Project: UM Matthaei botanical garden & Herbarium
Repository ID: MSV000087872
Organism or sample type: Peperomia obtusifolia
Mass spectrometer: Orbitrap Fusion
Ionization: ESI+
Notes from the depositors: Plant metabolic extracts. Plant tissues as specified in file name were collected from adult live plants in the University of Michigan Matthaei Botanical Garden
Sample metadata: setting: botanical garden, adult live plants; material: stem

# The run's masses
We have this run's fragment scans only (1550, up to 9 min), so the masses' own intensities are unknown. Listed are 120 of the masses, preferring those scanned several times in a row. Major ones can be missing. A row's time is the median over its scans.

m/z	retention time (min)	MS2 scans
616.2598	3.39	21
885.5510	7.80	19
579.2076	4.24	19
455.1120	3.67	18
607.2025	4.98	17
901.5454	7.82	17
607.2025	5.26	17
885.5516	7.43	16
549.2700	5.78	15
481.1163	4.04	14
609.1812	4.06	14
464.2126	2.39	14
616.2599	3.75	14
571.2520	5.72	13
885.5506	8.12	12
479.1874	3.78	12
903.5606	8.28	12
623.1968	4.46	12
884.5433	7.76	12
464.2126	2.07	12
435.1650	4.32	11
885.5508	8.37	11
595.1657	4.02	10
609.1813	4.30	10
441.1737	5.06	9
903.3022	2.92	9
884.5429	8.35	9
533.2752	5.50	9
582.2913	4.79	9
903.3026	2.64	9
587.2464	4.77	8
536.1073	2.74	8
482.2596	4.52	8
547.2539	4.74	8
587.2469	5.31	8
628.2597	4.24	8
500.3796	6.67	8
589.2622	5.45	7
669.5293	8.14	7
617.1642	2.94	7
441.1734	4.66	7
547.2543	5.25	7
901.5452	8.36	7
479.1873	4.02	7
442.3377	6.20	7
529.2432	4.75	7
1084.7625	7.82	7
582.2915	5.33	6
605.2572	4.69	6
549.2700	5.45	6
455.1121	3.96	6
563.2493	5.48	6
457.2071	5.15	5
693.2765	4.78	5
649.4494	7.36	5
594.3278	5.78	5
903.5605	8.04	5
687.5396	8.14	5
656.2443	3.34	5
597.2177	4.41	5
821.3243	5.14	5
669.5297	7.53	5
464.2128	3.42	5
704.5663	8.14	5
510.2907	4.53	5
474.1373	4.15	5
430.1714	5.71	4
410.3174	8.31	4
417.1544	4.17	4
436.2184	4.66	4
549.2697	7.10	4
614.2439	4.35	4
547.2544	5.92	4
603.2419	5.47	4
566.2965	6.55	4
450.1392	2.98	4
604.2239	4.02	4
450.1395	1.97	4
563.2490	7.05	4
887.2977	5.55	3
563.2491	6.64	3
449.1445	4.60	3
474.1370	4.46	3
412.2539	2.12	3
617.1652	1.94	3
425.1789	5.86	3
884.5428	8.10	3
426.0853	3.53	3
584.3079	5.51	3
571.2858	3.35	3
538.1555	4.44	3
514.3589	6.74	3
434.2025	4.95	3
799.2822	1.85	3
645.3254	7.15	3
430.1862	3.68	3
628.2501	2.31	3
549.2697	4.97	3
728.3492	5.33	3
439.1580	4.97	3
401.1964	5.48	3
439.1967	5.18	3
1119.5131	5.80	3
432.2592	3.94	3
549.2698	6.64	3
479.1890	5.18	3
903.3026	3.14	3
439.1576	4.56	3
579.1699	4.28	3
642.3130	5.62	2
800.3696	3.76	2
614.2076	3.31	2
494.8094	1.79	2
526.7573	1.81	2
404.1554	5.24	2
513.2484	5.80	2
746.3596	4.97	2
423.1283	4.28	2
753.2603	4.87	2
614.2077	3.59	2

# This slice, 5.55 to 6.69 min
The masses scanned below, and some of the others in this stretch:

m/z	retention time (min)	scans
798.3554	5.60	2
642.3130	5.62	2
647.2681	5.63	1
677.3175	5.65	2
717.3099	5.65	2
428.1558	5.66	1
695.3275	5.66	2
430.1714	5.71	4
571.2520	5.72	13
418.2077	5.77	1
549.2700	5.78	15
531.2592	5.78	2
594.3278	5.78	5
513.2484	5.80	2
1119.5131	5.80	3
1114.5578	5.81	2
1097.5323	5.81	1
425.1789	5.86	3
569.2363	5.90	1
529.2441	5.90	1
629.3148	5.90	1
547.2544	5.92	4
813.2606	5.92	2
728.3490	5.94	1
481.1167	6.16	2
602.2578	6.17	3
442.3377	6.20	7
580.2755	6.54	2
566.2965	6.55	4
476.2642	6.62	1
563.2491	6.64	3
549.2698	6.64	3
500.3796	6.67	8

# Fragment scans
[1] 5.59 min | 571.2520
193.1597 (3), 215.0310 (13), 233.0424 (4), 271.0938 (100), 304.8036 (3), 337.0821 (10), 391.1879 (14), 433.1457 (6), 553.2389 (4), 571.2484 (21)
Likely formula C29H40O10 ([M+Na]+, ion C29H40NaO10+). (p = 0.79).
Peaks:
571.2484 = C29H40NaO10+ precursor
433.1457 = C20H26NaO9+
391.1879 = C23H28NaO4+
271.0938 = C14H16NaO4+
215.0310 = C10H8NaO4+

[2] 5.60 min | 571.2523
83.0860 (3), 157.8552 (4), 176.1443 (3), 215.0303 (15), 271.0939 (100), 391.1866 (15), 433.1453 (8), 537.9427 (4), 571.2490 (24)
Likely formula C29H40O10 ([M+Na]+, ion C29H40NaO10+). (p = 0.79).
Peaks:
571.2490 = C29H40NaO10+ precursor
433.1453 = C20H26NaO9+
391.1866 = C23H28NaO4+
271.0939 = C14H16NaO4+

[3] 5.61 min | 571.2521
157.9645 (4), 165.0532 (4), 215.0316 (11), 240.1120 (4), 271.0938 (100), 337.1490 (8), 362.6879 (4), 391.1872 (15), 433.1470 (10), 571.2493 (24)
Likely formula C29H40O10 ([M+Na]+, ion C29H40NaO10+). (p = 0.78).
Peaks:
571.2493 = C29H40NaO10+ precursor
433.1470 = C20H26NaO9+
391.1872 = C23H28NaO4+
271.0938 = C14H16NaO4+
215.0316 = C10H8NaO4+

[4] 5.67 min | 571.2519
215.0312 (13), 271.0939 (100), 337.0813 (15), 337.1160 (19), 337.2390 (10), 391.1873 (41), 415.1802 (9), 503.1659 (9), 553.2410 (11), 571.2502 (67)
Likely formula C29H40O10 ([M+Na]+, ion C29H40NaO10+). (p = 0.77).
Peaks:
571.2502 = C29H40NaO10+ precursor
553.2410 = C29H38NaO9+ (H2O lost)
391.1873 = C23H28NaO4+
337.2390 = C20H33O4+
271.0939 = C14H16NaO4+
215.0312 = C10H8NaO4+

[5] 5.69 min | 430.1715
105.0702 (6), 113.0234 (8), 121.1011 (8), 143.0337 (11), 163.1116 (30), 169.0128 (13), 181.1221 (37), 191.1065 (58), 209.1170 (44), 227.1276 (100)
Likely formula C19H24O10 ([M+NH4]+, ion C19H28NO10+). A better scan would help confirm this. (p = 0.81).
Possible structures for C19H24O10 [M+NH4]+ (probability):
C=CCc1ccc(OC2OC(COC(=O)CC(=O)O)C(O)C(O)C2O)c(OC)c1 (0.21)
something else (0.79)
Peaks:
227.1276 = C12H19O4+
209.1170 = C12H17O3+
191.1065 = C12H15O2+
181.1221 = C11H17O2+
169.0128 = C7H5O5+
163.1116 = C11H15O+
143.0337 = C6H7O4+
121.1011 = C9H13+
113.0234 = C5H5O3+
105.0702 = C8H9+

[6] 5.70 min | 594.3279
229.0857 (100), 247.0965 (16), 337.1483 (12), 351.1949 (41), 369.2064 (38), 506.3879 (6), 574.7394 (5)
Ion formula probably C28H50NO12+. What was isolated is the M+2 isotope of that ion. (p = 0.67)

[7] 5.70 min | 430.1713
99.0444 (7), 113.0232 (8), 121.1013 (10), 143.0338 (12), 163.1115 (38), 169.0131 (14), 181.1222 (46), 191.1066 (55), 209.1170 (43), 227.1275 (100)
Likely formula C19H24O10 ([M+NH4]+, ion C19H28NO10+). A better scan would help confirm this. (p = 0.76).
Possible structures for C19H24O10 [M+NH4]+ (probability):
C=CCc1ccc(OC2OC(COC(=O)CC(=O)O)C(O)C(O)C2O)c(OC)c1 (0.19)
something else (0.81)
Peaks:
227.1275 = C12H19O4+
209.1170 = C12H17O3+
191.1066 = C12H15O2+
181.1222 = C11H17O2+
169.0131 = C7H5O5+
163.1115 = C11H15O+
143.0338 = C6H7O4+
121.1013 = C9H13+
113.0232 = C5H5O3+
99.0444 = C5H7O2+

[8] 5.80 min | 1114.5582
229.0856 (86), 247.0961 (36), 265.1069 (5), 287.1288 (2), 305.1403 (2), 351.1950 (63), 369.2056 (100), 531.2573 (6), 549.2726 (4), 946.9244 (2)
Ion formula probably C51H88NO25+. A better scan would help confirm this. (p = 0.74).
Peaks:
369.2056 = C23H29O4+
351.1950 = C23H27O3+
265.1069 = C14H17O5+
247.0961 = C14H15O4+
229.0856 = C14H13O3+

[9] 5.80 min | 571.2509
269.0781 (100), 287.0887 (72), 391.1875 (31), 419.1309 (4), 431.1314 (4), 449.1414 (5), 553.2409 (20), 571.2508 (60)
Likely formula C29H40O10 ([M+Na]+, ion C29H40NaO10+). (p = 0.93).
Peaks:
571.2508 = C29H40NaO10+ precursor
553.2409 = C29H38NaO9+ (H2O lost)
449.1414 = C20H26NaO10+
431.1314 = C20H24NaO9+
391.1875 = C23H28NaO4+
287.0887 = C14H16NaO5+
269.0781 = C14H14NaO4+

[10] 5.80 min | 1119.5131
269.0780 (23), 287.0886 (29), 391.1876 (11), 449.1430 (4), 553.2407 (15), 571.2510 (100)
Ion formula C58H80NaO20+; adduct and structure open. Some main peaks are unassigned, so the spectrum may be mixed.

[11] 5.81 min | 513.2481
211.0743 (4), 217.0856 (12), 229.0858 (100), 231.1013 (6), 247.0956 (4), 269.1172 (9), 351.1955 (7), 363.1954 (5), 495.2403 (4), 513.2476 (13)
Ion formula C29H37O8+; adduct and structure open. (p = 0.93).
Peaks:
513.2476 = C29H37O8+ precursor
363.1954 = C24H27O3+
351.1955 = C23H27O3+
269.1172 = C17H17O3+
247.0956 = C14H15O4+
231.1013 = C14H15O3+
229.0858 = C14H13O3+
217.0856 = C13H13O3+

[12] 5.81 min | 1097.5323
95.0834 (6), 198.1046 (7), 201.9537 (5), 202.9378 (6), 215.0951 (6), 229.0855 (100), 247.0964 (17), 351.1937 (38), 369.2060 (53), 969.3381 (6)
Ion formula C58H81O20+; adduct and structure open. This ion alone may not settle the call. (p = 0.94).
Peaks:
369.2060 = C23H29O4+
247.0964 = C14H15O4+
229.0855 = C14H13O3+

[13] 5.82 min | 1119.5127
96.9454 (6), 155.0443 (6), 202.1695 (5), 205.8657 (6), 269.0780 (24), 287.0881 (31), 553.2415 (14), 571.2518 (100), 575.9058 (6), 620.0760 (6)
Ion formula C58H80NaO20+; adduct and structure open. Some main peaks are unassigned, so the spectrum may be mixed.

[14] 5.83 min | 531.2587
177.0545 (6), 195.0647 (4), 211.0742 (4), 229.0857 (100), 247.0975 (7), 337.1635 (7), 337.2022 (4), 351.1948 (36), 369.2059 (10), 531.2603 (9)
Ion formula probably C29H39O9+. (p = 0.89). Class: Steroids and steroid derivatives. A better scan would help confirm this.
Peaks:
531.2603 = C29H39O9+ precursor
369.2059 = C23H29O4+
351.1948 = C23H27O3+
337.1635 = C18H25O6+
247.0975 = C14H15O4+
229.0857 = C14H13O3+
177.0545 = C10H9O3+

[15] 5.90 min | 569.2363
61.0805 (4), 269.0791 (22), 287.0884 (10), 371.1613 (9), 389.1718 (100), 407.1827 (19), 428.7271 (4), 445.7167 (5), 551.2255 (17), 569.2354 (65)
Ion formula probably C29H38NaO10+. (p = 0.58).
Peaks:
569.2354 = C29H38NaO10+ precursor
551.2255 = C29H36NaO9+ (H2O lost)
407.1827 = C23H28NaO5+
389.1718 = C23H26NaO4+
371.1613 = C23H24NaO3+
287.0884 = C14H16NaO5+
269.0791 = C14H14NaO4+

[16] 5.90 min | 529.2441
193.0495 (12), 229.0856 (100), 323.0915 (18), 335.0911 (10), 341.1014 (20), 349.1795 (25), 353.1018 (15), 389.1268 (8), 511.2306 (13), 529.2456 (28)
Ion formula probably C29H37O9+. A better scan would help confirm this. (p = 0.73).
Peaks:
529.2456 = C29H37O9+ precursor
511.2306 = C29H35O8+ (H2O lost)
353.1018 = C20H17O6+
349.1795 = C23H25O3+
341.1014 = C19H17O6+
323.0915 = C19H15O5+
229.0856 = C14H13O3+
193.0495 = C10H9O4+

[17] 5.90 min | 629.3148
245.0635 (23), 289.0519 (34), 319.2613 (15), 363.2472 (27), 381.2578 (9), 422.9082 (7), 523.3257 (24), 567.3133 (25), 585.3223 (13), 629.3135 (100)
Ion formula probably C29H50NaO13+. A better scan would help confirm this. (p = 0.72).
Peaks:
629.3135 = C29H50NaO13+ precursor
585.3223 = C28H50NaO11+ (CO2 lost)
567.3133 = C28H48NaO10+ (CH2O3 lost)
523.3257 = C27H48NaO8+
319.2613 = C19H36NaO2+
289.0519 = C9H14NaO9+
245.0635 = C8H14NaO7+

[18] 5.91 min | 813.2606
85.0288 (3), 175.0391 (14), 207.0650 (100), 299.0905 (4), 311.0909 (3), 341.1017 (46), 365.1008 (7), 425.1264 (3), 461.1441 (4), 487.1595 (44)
Likely formula C40H44O18 ([M+H]+, ion C40H45O18+). (p = 0.99).
Peaks:
487.1595 = C25H27O10+
461.1441 = C23H25O10+
365.1008 = C21H17O6+
341.1017 = C19H17O6+
207.0650 = C11H11O4+
175.0391 = C10H7O3+

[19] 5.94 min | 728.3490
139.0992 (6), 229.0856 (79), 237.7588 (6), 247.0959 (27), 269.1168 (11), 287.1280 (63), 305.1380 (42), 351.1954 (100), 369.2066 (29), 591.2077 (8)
Ion formula probably C35H54NO15+. (p = 0.68).
Peaks:
369.2066 = C23H29O4+
351.1954 = C23H27O3+
305.1380 = C17H21O5+
287.1280 = C17H19O4+
269.1168 = C17H17O3+
247.0959 = C14H15O4+
229.0856 = C14H13O3+

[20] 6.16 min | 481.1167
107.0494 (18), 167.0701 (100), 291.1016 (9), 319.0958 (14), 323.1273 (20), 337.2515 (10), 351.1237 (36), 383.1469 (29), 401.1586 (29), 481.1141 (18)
Ion formula probably C22H25O10S+. A better scan would help confirm this. (p = 0.89).
Peaks:
481.1141 = C22H25O10S+ precursor
401.1586 = C22H25O7+ (SO3 lost)
351.1237 = C21H19O5+
323.1273 = C20H19O4+
319.0958 = C20H15O4+
291.1016 = C19H15O3+
167.0701 = C9H11O3+
107.0494 = C7H7O+

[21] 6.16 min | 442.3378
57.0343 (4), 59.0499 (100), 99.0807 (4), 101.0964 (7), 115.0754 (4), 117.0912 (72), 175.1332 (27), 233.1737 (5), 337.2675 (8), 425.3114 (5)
[M+NH4]+ of C21H44O8, probably PPG (7), CC(O)COC(C)COC(C)COC(C)COC(C)COC(C)COC(C)CO. (p = 0.86). Class: Organooxygen compounds.
Possible structures for C21H44O8 [M+NH4]+ (probability):
PPG (7), CC(O)COC(C)COC(C)COC(C)COC(C)COC(C)COC(C)CO (0.86)
CC(O)COCC(C)OCC(C)OCC(C)OCC(C)OCC(C)OCC(C)O (0.03)
something else (0.11)
Peaks:
425.3114 = C21H45O8+ (NH3 lost)
175.1332 = C9H19O3+
117.0912 = C6H13O2+
101.0964 = C6H13O+
99.0807 = C6H11O+
59.0499 = C3H7O+
57.0343 = C3H5O+

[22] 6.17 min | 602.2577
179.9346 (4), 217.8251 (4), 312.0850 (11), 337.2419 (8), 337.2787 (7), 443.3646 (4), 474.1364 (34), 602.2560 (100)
Ion formula C29H41NNaO11+; adduct and structure open. This ion alone may not settle the call. (p = 0.91).
Peaks:
602.2560 = C29H41NNaO11+ precursor
474.1364 = C21H25NNaO10+
337.2419 = C23H31NO+•
312.0850 = C15H15NNaO5+

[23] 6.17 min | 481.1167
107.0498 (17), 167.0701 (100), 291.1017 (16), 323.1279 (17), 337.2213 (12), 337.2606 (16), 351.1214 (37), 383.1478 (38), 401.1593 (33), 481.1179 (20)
Ion formula probably C22H25O10S+. A better scan would help confirm this. (p = 0.89).
Peaks:
481.1179 = C22H25O10S+ precursor
401.1593 = C22H25O7+ (SO3 lost)
383.1478 = C22H23O6+ (H2O4S lost)
351.1214 = C21H19O5+
323.1279 = C20H19O4+
291.1017 = C19H15O3+
167.0701 = C9H11O3+
107.0498 = C7H7O+

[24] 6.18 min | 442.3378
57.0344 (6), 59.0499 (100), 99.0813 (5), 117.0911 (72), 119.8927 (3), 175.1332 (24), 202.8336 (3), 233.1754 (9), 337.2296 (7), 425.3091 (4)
[M+NH4]+ of C21H44O8, probably PPG (7), CC(O)COC(C)COC(C)COC(C)COC(C)COC(C)COC(C)CO. (p = 0.86). Class: Organooxygen compounds.
Possible structures for C21H44O8 [M+NH4]+ (probability):
PPG (7), CC(O)COC(C)COC(C)COC(C)COC(C)COC(C)COC(C)CO (0.86)
CC(O)COCC(C)OCC(C)OCC(C)OCC(C)OCC(C)OCC(C)O (0.03)
something else (0.11)
Peaks:
425.3091 = C21H45O8+ (NH3 lost)
233.1754 = C12H25O4+
175.1332 = C9H19O3+
117.0911 = C6H13O2+
99.0813 = C6H11O+
59.0499 = C3H7O+
57.0344 = C3H5O+

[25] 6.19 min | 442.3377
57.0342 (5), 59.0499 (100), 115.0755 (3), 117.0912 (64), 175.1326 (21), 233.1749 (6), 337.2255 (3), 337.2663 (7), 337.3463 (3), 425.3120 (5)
[M+NH4]+ of C21H44O8, probably PPG (7), CC(O)COC(C)COC(C)COC(C)COC(C)COC(C)COC(C)CO. (p = 0.85). Class: Organooxygen compounds.
Possible structures for C21H44O8 [M+NH4]+ (probability):
PPG (7), CC(O)COC(C)COC(C)COC(C)COC(C)COC(C)COC(C)CO (0.85)
CC(O)COCC(C)OCC(C)OCC(C)OCC(C)OCC(C)OCC(C)O (0.03)
something else (0.12)
Peaks:
425.3120 = C21H45O8+ (NH3 lost)
233.1749 = C12H25O4+
175.1326 = C9H19O3+
117.0912 = C6H13O2+
59.0499 = C3H7O+
57.0342 = C3H5O+

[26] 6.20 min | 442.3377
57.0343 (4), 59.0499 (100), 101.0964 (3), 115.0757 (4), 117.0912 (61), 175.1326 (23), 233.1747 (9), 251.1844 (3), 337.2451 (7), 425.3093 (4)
[M+NH4]+ of C21H44O8, probably PPG (7), CC(O)COC(C)COC(C)COC(C)COC(C)COC(C)COC(C)CO. (p = 0.86). Class: Organooxygen compounds.
Possible structures for C21H44O8 [M+NH4]+ (probability):
PPG (7), CC(O)COC(C)COC(C)COC(C)COC(C)COC(C)COC(C)CO (0.86)
CC(O)COCC(C)OCC(C)OCC(C)OCC(C)OCC(C)OCC(C)O (0.03)
something else (0.11)
Peaks:
233.1747 = C12H25O4+
175.1326 = C9H19O3+
117.0912 = C6H13O2+
115.0757 = C6H11O2+
59.0499 = C3H7O+
57.0343 = C3H5O+

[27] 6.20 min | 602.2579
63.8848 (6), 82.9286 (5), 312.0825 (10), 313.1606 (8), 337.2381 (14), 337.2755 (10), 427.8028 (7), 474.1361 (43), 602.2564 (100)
Ion formula C29H41NNaO11+; adduct and structure open. This ion alone may not settle the call. (p = 0.90).
Peaks:
602.2564 = C29H41NNaO11+ precursor
474.1361 = C21H25NNaO10+
337.2755 = C21H37O3+
337.2381 = C20H33O4+
313.1606 = C23H21O+

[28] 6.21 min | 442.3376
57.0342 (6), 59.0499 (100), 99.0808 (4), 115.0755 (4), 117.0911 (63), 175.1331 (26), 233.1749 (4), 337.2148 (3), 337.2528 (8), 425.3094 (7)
[M+NH4]+ of C21H44O8, probably PPG (7), CC(O)COC(C)COC(C)COC(C)COC(C)COC(C)COC(C)CO. (p = 0.86). Class: Organooxygen compounds.
Possible structures for C21H44O8 [M+NH4]+ (probability):
PPG (7), CC(O)COC(C)COC(C)COC(C)COC(C)COC(C)COC(C)CO (0.86)
CC(O)COCC(C)OCC(C)OCC(C)OCC(C)OCC(C)OCC(C)O (0.03)
something else (0.11)
Peaks:
425.3094 = C21H45O8+ (NH3 lost)
175.1331 = C9H19O3+
117.0911 = C6H13O2+
59.0499 = C3H7O+
57.0342 = C3H5O+

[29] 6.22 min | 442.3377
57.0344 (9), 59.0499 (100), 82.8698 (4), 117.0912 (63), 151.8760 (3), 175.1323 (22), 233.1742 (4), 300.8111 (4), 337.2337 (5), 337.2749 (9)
[M+NH4]+ of C21H44O8, probably PPG (7), CC(O)COC(C)COC(C)COC(C)COC(C)COC(C)COC(C)CO. (p = 0.84). Class: Organooxygen compounds.
Possible structures for C21H44O8 [M+NH4]+ (probability):
PPG (7), CC(O)COC(C)COC(C)COC(C)COC(C)COC(C)COC(C)CO (0.84)
CC(O)COCC(C)OCC(C)OCC(C)OCC(C)OCC(C)OCC(C)O (0.03)
something else (0.13)
Peaks:
233.1742 = C12H25O4+
175.1323 = C9H19O3+
117.0912 = C6H13O2+
59.0499 = C3H7O+
57.0344 = C3H5O+

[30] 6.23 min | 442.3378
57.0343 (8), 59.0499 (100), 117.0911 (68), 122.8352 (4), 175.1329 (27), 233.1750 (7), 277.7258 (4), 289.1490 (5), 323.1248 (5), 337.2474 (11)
[M+NH4]+ of C21H44O8, probably PPG (7), CC(O)COC(C)COC(C)COC(C)COC(C)COC(C)COC(C)CO. (p = 0.84). Class: Organooxygen compounds.
Possible structures for C21H44O8 [M+NH4]+ (probability):
PPG (7), CC(O)COC(C)COC(C)COC(C)COC(C)COC(C)COC(C)CO (0.84)
CC(O)COCC(C)OCC(C)OCC(C)OCC(C)OCC(C)OCC(C)O (0.03)
something else (0.13)
Peaks:
233.1750 = C12H25O4+
175.1329 = C9H19O3+
117.0911 = C6H13O2+
59.0499 = C3H7O+
57.0343 = C3H5O+

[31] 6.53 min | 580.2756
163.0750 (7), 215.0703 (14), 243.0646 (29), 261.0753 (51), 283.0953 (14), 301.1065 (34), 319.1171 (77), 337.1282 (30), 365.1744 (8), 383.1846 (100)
Likely formula C29H38O11 ([M+NH4]+, ion C29H42NO11+). (p = 0.91).
Peaks:
383.1846 = C23H27O5+
337.1282 = C17H21O7+
319.1171 = C17H19O6+
301.1065 = C17H17O5+
283.0953 = C17H15O4+
261.0753 = C14H13O5+
243.0646 = C14H11O4+
215.0703 = C13H11O3+
163.0750 = C10H11O2+

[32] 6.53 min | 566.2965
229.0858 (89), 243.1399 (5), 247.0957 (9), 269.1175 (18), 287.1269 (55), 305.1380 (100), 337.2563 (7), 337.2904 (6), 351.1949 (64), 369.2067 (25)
Likely formula C29H40O10 ([M+NH4]+, ion C29H44NO10+). (p = 0.92).
Peaks:
369.2067 = C23H29O4+
337.2904 = C25H37+
305.1380 = C17H21O5+
287.1269 = C17H19O4+
269.1175 = C17H17O3+
247.0957 = C14H15O4+
229.0858 = C14H13O3+

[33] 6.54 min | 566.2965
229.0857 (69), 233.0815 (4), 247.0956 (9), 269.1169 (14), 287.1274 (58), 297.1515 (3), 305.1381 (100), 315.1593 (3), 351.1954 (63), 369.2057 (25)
Likely formula C29H40O10 ([M+NH4]+, ion C29H44NO10+). (p = 0.92).
Peaks:
369.2057 = C23H29O4+
305.1381 = C17H21O5+
287.1274 = C17H19O4+
269.1169 = C17H17O3+
247.0956 = C14H15O4+
229.0857 = C14H13O3+

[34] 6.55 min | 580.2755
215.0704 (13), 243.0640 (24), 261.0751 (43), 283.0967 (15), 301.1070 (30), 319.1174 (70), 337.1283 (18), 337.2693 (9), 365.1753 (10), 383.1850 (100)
Likely formula C29H38O11 ([M+NH4]+, ion C29H42NO11+). (p = 0.91).
Peaks:
383.1850 = C23H27O5+
337.1283 = C17H21O7+
319.1174 = C17H19O6+
301.1070 = C17H17O5+
283.0967 = C17H15O4+
261.0751 = C14H13O5+
215.0704 = C13H11O3+

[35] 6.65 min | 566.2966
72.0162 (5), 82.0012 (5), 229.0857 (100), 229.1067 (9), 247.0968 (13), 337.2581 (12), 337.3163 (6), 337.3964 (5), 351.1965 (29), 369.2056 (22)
Ion formula probably C29H44NO10+. (p = 0.68).
Possible structures for C29H40O10 [M+NH4]+ (probability):
6'-hydroxycalactin, CC12CCC3C(CCC4CC5OC6OC(CO)CC(O)C6(O)OC5CC43C=O)C1(O)CCC2C1=CC(=O)OC1 (0.19)
something else (0.81)
Peaks:
369.2056 = C23H29O4+
337.2581 = C17H37O6+
247.0968 = C14H15O4+
229.1067 = C11H17O5+
229.0857 = C14H13O3+

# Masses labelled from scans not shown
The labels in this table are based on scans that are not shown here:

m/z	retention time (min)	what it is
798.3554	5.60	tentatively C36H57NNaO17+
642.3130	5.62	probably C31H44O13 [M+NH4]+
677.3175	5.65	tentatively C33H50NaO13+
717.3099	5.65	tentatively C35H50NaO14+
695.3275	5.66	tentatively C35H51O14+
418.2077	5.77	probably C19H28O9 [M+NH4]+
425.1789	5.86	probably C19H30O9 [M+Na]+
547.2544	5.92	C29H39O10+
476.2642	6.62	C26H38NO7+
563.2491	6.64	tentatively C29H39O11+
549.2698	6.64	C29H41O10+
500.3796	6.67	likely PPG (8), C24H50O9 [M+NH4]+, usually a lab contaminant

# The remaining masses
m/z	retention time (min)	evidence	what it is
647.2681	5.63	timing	probably [M+Na]+ of the molecule that gives 642.3130 (C31H44O13)
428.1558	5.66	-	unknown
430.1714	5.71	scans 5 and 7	probably C19H24O10 [M+NH4]+
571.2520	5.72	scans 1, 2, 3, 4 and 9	probably C29H40O10 [M+Na]+
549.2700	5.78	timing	probably [M+H]+ of the molecule that gives 571.2520 (C29H40O10)
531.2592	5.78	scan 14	tentatively C29H39O9+
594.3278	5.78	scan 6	perhaps an isotope peak of C28H50NO12+
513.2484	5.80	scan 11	C29H37O8+
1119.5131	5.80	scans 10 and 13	probably C58H80NaO20+ (the spectrum may be mixed)
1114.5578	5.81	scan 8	tentatively C51H88NO25+
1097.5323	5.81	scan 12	probably C58H81O20+
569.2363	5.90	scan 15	tentatively C29H38NaO10+
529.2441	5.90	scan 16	tentatively C29H37O9+
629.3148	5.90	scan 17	tentatively C29H50NaO13+
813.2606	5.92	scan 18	probably C40H44O18 [M+H]+
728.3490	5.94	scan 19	tentatively C35H54NO15+
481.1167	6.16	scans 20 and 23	tentatively C22H25O10S+
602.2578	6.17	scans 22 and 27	probably C29H41NNaO11+
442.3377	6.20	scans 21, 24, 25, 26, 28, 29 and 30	likely PPG (7), C21H44O8 [M+NH4]+, usually a lab contaminant
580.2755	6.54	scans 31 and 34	probably C29H38O11 [M+NH4]+
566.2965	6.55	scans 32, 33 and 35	probably C29H40O10 [M+NH4]+

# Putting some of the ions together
- At 5.62 min, 2 masses probably come from one molecule, C31H44O13: 642.3130 [M+NH4]+ and 647.2681 [M+Na]+.
- At 5.72 min, 2 masses probably come from one molecule, C29H40O10: 571.2520 [M+Na]+ and 549.2700 [M+H]+.